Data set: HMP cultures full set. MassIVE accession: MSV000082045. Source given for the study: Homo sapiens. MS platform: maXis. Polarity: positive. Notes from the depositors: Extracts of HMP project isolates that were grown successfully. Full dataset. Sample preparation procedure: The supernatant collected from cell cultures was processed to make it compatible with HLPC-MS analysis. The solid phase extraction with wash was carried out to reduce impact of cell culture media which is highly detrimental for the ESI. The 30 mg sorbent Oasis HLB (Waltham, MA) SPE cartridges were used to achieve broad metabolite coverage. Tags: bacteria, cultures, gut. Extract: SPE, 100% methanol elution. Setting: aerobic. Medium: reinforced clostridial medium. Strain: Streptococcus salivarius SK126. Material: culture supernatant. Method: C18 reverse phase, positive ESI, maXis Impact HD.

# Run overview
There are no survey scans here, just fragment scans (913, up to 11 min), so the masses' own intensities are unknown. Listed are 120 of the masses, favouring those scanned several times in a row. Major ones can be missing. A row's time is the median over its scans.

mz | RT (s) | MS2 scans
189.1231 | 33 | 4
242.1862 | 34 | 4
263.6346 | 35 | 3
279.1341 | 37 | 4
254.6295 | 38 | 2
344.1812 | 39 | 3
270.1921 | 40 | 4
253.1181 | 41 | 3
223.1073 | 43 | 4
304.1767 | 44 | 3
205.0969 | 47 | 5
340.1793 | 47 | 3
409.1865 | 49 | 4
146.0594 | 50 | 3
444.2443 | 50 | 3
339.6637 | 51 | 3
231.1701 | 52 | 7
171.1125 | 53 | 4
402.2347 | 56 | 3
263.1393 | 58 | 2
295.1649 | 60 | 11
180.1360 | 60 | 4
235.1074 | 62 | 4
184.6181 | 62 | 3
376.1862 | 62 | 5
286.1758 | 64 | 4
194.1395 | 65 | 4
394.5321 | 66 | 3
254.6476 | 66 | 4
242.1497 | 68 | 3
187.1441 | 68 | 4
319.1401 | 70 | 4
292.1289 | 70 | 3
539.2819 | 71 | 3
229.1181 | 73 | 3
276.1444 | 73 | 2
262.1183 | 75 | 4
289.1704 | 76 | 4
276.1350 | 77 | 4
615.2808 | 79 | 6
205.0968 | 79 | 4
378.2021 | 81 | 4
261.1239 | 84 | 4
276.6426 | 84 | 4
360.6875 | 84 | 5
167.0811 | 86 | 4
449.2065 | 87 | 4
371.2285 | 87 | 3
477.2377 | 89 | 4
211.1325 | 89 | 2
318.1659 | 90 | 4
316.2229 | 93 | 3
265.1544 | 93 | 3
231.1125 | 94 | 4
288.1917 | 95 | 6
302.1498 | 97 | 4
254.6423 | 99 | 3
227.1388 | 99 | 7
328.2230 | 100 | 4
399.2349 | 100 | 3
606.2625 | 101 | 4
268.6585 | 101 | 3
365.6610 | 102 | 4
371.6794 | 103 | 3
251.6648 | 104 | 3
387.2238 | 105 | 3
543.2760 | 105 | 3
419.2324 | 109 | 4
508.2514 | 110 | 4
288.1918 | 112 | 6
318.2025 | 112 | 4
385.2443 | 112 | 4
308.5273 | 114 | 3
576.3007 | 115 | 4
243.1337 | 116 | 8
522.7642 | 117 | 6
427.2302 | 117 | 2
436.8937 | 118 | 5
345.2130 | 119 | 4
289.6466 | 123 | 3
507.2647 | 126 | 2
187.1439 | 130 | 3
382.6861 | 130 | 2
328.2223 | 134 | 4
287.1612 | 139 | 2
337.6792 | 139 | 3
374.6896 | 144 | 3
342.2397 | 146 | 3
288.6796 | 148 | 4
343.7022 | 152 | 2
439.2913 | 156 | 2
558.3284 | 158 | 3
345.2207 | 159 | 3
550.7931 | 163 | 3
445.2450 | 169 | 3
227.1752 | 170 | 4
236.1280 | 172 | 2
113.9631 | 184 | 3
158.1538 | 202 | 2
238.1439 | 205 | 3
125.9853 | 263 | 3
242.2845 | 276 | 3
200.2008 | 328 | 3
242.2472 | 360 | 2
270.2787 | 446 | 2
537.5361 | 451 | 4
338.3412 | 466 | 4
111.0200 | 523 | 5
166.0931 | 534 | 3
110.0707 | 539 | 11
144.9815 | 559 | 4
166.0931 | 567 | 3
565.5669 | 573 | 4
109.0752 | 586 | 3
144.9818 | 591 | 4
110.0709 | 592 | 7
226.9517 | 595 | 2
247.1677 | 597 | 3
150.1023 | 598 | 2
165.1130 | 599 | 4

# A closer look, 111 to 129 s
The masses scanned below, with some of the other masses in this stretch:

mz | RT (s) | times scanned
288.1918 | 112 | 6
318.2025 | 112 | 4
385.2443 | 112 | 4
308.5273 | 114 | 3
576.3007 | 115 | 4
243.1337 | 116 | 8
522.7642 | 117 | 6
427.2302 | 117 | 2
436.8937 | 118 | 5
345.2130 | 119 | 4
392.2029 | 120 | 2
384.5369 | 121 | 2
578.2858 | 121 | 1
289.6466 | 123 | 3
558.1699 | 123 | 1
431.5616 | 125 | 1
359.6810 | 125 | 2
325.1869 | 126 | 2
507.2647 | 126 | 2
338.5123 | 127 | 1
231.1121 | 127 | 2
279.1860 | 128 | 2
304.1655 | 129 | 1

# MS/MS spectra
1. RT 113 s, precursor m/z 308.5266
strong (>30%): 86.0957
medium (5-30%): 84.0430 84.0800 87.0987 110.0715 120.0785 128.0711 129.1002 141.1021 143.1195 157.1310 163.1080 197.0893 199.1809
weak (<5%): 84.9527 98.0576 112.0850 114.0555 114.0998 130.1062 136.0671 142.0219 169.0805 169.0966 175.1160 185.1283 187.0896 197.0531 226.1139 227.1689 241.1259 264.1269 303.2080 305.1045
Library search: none. No confident formula. Fragments with one fitting formula: 86.0957 C5H12N+, 84.0800 C5H10N+.

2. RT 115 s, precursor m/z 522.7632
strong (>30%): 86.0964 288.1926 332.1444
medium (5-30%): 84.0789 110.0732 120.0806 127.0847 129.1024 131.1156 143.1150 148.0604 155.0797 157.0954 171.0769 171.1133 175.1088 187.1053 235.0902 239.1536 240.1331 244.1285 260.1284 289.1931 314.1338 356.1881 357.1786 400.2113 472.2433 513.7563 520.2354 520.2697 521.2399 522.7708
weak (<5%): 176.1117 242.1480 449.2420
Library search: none. No confident formula. Fragments with one fitting formula: 86.0964 C5H12N+.

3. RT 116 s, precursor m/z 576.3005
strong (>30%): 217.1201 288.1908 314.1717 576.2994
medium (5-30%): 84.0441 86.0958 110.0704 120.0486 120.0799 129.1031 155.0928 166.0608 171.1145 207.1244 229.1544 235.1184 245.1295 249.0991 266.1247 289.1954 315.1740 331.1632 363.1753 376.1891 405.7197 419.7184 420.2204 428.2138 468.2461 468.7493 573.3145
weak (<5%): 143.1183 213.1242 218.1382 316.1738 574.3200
Ion formula probably C28H42N5O8+. A better scan would help confirm this. (p = 0.58).
Annotated peaks: 576.2994 C28H42N5O8+ precursor; 420.2204 C20H30N5O5+; 363.1753 C15H27N2O8+; 331.1632 C18H23N2O4+; 288.1908 C13H26N3O4+; 266.1247 C11H16N5O3+; 245.1295 C19H17+; 229.1544 C11H21N2O3+; 166.0608 C7H8N3O2+; 155.0928 C6H11N4O+; 143.1183 C7H15N2O+; 110.0704 C5H8N3+; 86.0958 C5H12N+; 84.0441 C4H6NO+

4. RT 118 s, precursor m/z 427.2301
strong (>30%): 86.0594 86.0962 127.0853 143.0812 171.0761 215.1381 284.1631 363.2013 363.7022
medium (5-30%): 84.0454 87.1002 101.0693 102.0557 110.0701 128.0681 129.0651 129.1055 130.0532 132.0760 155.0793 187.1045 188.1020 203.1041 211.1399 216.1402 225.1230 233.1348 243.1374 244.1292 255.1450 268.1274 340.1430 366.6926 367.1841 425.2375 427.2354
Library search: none. No confident formula. Fragments with one fitting formula: 102.0557 C4H8NO2+, 101.0693 C4H9N2O+, 86.0962 C5H12N+, 86.0594 C4H8NO+.

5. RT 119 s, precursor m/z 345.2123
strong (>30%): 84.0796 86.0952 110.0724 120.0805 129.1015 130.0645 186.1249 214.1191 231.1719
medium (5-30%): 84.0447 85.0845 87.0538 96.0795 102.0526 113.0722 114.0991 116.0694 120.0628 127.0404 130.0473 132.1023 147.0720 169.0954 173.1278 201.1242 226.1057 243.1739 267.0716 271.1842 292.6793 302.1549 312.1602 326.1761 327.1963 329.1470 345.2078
C15H29N4O5+; most likely C15H28N4O5 as [M+H]+. No structure assigned. A better scan would help confirm this. (p = 0.90).
Annotated peaks: 345.2078 C15H29N4O5+ precursor; 302.1549 C12H22N4O5+•; 231.1719 C14H21N3+•; 226.1057 C11H16NO4+; 201.1242 C12H15N3+•; 173.1278 C8H17N2O2+; 169.0954 C8H13N2O2+; 132.1023 C6H14NO2+; 130.0645 C9H8N+; 127.0404 C9H5N+•; 116.0694 C5H10NO2+; 96.0795 C6H10N+; 87.0538 C3H7N2O+; 86.0952 C5H12N+; 84.0796 C5H10N+; 84.0447 C4H6NO+

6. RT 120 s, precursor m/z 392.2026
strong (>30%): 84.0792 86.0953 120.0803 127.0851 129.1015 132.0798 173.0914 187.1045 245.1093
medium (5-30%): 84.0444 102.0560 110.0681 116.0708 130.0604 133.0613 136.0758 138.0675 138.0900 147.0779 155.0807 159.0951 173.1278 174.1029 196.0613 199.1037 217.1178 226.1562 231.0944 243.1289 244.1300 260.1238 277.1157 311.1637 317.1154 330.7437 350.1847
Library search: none. No confident formula. Fragments with one fitting formula: 136.0758 C8H10NO+, 132.0798 C9H10N+, 116.0708 C5H10NO2+, 86.0953 C5H12N+, 84.0792 C5H10N+, 84.0444 C4H6NO+.

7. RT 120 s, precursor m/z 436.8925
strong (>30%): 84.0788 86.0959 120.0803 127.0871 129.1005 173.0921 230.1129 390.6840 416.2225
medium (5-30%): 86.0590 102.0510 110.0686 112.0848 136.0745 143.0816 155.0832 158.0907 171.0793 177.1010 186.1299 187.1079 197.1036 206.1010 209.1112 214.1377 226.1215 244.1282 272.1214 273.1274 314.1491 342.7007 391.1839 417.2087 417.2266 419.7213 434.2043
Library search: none. No confident formula. Fragments with one fitting formula: 127.0871 C6H11N2O+, 86.0959 C5H12N+, 86.0590 C4H8NO+.

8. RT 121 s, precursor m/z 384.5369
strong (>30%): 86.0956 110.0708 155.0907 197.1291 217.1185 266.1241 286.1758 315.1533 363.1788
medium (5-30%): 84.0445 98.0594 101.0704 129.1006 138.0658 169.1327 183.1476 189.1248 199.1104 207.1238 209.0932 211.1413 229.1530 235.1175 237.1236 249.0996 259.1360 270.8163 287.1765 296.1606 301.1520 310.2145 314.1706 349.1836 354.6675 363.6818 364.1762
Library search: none. No confident formula. Fragments with one fitting formula: 101.0704 C4H9N2O+, 86.0956 C5H12N+, 84.0445 C4H6NO+.

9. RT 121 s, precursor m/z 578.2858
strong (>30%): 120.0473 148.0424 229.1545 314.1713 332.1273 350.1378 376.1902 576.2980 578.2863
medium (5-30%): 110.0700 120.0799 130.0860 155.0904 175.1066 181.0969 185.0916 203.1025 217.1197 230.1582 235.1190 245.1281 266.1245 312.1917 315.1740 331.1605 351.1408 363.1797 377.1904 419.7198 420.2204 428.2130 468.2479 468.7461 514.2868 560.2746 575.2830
C24H44N5O9S+; most likely C24H43N5O9S as [M+H]+. No structure assigned. (p = 0.84).
Annotated peaks: 578.2863 C24H44N5O9S+ precursor; 560.2746 C24H42N5O8S+ loss of H2O; 377.1904 C16H29N2O8+; 350.1378 C13H24N3O6S+; 266.1245 C11H16N5O3+; 245.1281 C14H17N2O2+; 229.1545 C11H21N2O3+; 203.1025 C8H15N2O4+; 185.0916 C8H13N2O3+; 181.0969 C9H13N2O2+; 175.1066 C7H15N2O3+; 148.0424 C5H10NO2S+; 130.0860 C6H12NO2+; 120.0473 C4H10NOS+; 110.0700 C5H8N3+
Chance of each structure for C24H43N5O9S [M+H]+: CC(C)CC(NC(=O)C1CCCN1C(=O)C(CCS(C)=O)NC(=O)C(NC(=O)C(N)C(C)O)C(C)O)C(=O)O (in silico), p=0.07; CCC(C)C(NC(=O)C1CCCN1C(=O)C(CCS(C)=O)NC(=O)C(NC(=O)C(N)C(C)O)C(C)O)C(=O)O (in silico), p=0.03; none of these, p=0.90

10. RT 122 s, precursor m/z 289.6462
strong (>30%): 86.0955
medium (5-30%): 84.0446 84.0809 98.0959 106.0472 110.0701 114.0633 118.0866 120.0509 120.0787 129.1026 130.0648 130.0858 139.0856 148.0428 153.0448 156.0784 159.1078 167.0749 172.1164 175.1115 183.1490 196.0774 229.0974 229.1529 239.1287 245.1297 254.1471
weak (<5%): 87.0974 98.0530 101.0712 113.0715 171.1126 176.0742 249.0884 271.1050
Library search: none. No confident formula. Fragments with one fitting formula: 86.0955 C5H12N+, 84.0809 C5H10N+, 84.0446 C4H6NO+.

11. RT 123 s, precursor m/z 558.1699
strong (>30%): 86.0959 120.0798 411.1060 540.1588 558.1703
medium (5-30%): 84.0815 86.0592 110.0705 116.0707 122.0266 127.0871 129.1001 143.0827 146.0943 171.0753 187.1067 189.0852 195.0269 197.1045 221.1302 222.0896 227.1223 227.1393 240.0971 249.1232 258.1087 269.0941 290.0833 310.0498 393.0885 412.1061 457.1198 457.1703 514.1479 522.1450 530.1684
C22H32N5O8S2+; most likely C22H31N5O8S2 as [M+H]+. No structure assigned. (p = 0.80).
Annotated peaks: 558.1703 C22H32N5O8S2+ precursor; 540.1588 C22H30N5O7S2+ loss of H2O; 530.1684 C21H32N5O7S2+ loss of CO; 522.1450 C22H28N5O6S2+ loss of 2 H2O; 457.1198 C18H25N4O6S2+; 249.1232 C13H17N2O3+; 240.0971 C10H14N3O4+; 227.1393 C11H19N2O3+; 227.1223 C7H19N2O6+; 197.1045 C5H17N4O2S+; 189.0852 C7H13N2O4+; 187.1067 C8H15N2O3+; 171.0753 C7H11N2O3+; 127.0871 C6H11N2O+; 122.0266 C3H8NO2S+; 116.0707 C5H10NO2+; 110.0705 C5H8N3+; 86.0959 C5H12N+; 86.0592 C4H8NO+; 84.0815 C5H10N+

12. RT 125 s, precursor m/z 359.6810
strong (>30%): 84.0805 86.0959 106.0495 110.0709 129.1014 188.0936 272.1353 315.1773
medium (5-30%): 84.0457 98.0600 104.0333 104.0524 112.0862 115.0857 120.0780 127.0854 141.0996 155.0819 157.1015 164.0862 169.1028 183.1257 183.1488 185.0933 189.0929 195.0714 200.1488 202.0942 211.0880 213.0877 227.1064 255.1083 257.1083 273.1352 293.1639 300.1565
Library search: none. No confident formula. Fragments with one fitting formula: 157.1015 C12H13+, 115.0857 C5H11N2O+, 106.0495 C3H8NO3+, 104.0333 C3H6NO3+, 86.0959 C5H12N+, 84.0805 C5H10N+.

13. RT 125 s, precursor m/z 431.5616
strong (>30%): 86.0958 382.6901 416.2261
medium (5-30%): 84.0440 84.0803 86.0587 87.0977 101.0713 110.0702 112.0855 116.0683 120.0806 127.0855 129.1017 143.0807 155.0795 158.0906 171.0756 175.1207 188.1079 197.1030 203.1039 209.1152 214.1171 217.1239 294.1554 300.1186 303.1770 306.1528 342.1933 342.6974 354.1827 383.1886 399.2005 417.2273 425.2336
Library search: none. No confident formula. Fragments with one fitting formula: 101.0713 C4H9N2O+, 86.0958 C5H12N+, 86.0587 C4H8NO+, 84.0803 C5H10N+, 84.0440 C4H6NO+.

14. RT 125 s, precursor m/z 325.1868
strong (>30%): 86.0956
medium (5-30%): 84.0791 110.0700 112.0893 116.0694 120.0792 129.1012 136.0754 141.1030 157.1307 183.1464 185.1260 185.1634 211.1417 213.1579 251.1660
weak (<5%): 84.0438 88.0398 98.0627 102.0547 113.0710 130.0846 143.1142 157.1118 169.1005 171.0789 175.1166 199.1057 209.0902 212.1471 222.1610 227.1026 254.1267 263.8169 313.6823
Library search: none. Candidate ion formulas, none certain: C15H25N4O4+, score 0.13. Fragments with one fitting formula: 116.0694 C5H10NO2+, 86.0956 C5H12N+.

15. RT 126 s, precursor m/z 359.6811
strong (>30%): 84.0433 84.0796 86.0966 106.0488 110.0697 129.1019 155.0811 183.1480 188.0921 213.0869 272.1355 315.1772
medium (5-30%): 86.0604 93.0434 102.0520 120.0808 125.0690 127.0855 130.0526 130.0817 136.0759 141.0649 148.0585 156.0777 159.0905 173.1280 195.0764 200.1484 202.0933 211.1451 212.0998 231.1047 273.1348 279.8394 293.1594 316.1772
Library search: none. No confident formula. Fragments with one fitting formula: 159.0905 C10H11N2+, 141.0649 C6H9N2O2+, 136.0759 C8H10NO+, 106.0488 C3H8NO3+, 86.0966 C5H12N+, 86.0604 C4H8NO+, 84.0796 C5H10N+.

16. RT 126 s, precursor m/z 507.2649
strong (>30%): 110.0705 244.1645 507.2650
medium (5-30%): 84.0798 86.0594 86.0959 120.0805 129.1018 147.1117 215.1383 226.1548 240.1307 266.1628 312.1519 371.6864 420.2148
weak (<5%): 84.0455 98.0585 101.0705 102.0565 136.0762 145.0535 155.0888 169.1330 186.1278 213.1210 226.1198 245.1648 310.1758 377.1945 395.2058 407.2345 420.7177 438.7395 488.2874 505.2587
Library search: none. No confident formula. Fragments with one fitting formula: 147.1117 C6H15N2O2+, 136.0762 C8H10NO+, 101.0705 C4H9N2O+, 86.0959 C5H12N+, 86.0594 C4H8NO+, 84.0798 C5H10N+.

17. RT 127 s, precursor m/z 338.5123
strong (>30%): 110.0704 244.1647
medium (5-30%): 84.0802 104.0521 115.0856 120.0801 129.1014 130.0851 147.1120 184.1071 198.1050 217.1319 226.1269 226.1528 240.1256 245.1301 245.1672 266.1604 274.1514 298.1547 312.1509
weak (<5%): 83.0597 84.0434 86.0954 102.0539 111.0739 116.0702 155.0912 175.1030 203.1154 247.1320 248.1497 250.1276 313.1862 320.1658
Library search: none. No confident formula. Fragments with one fitting formula: 115.0856 C5H11N2O+, 84.0802 C5H10N+.

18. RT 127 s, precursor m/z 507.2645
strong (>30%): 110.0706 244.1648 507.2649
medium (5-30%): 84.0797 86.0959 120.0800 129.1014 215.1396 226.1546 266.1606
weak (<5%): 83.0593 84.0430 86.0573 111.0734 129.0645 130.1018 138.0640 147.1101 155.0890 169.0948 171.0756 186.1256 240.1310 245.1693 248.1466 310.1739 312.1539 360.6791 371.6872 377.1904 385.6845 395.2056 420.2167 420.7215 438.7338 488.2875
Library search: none. No confident formula. Fragments with one fitting formula: 86.0959 C5H12N+, 84.0797 C5H10N+.

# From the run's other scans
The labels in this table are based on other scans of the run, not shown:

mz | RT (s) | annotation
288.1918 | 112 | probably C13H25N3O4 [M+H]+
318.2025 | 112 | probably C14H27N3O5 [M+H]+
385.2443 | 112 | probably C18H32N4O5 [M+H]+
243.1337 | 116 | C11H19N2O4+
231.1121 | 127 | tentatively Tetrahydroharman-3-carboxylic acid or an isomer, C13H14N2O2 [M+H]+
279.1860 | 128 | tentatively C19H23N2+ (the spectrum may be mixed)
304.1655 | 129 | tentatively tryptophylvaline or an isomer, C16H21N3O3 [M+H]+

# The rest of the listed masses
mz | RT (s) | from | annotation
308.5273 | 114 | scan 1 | unknown
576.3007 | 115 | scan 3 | tentatively C28H42N5O8+
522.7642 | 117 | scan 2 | unknown
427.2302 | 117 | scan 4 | unknown
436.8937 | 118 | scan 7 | unknown
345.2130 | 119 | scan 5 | probably C15H28N4O5 [M+H]+
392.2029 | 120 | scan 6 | unknown
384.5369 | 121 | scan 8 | unknown
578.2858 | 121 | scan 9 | probably C24H43N5O9S [M+H]+
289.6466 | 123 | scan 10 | unknown
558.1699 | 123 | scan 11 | probably C22H31N5O8S2 [M+H]+
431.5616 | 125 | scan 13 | unknown
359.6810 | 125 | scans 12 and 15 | unknown
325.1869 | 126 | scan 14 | unknown
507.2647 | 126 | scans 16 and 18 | unknown
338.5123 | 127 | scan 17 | unknown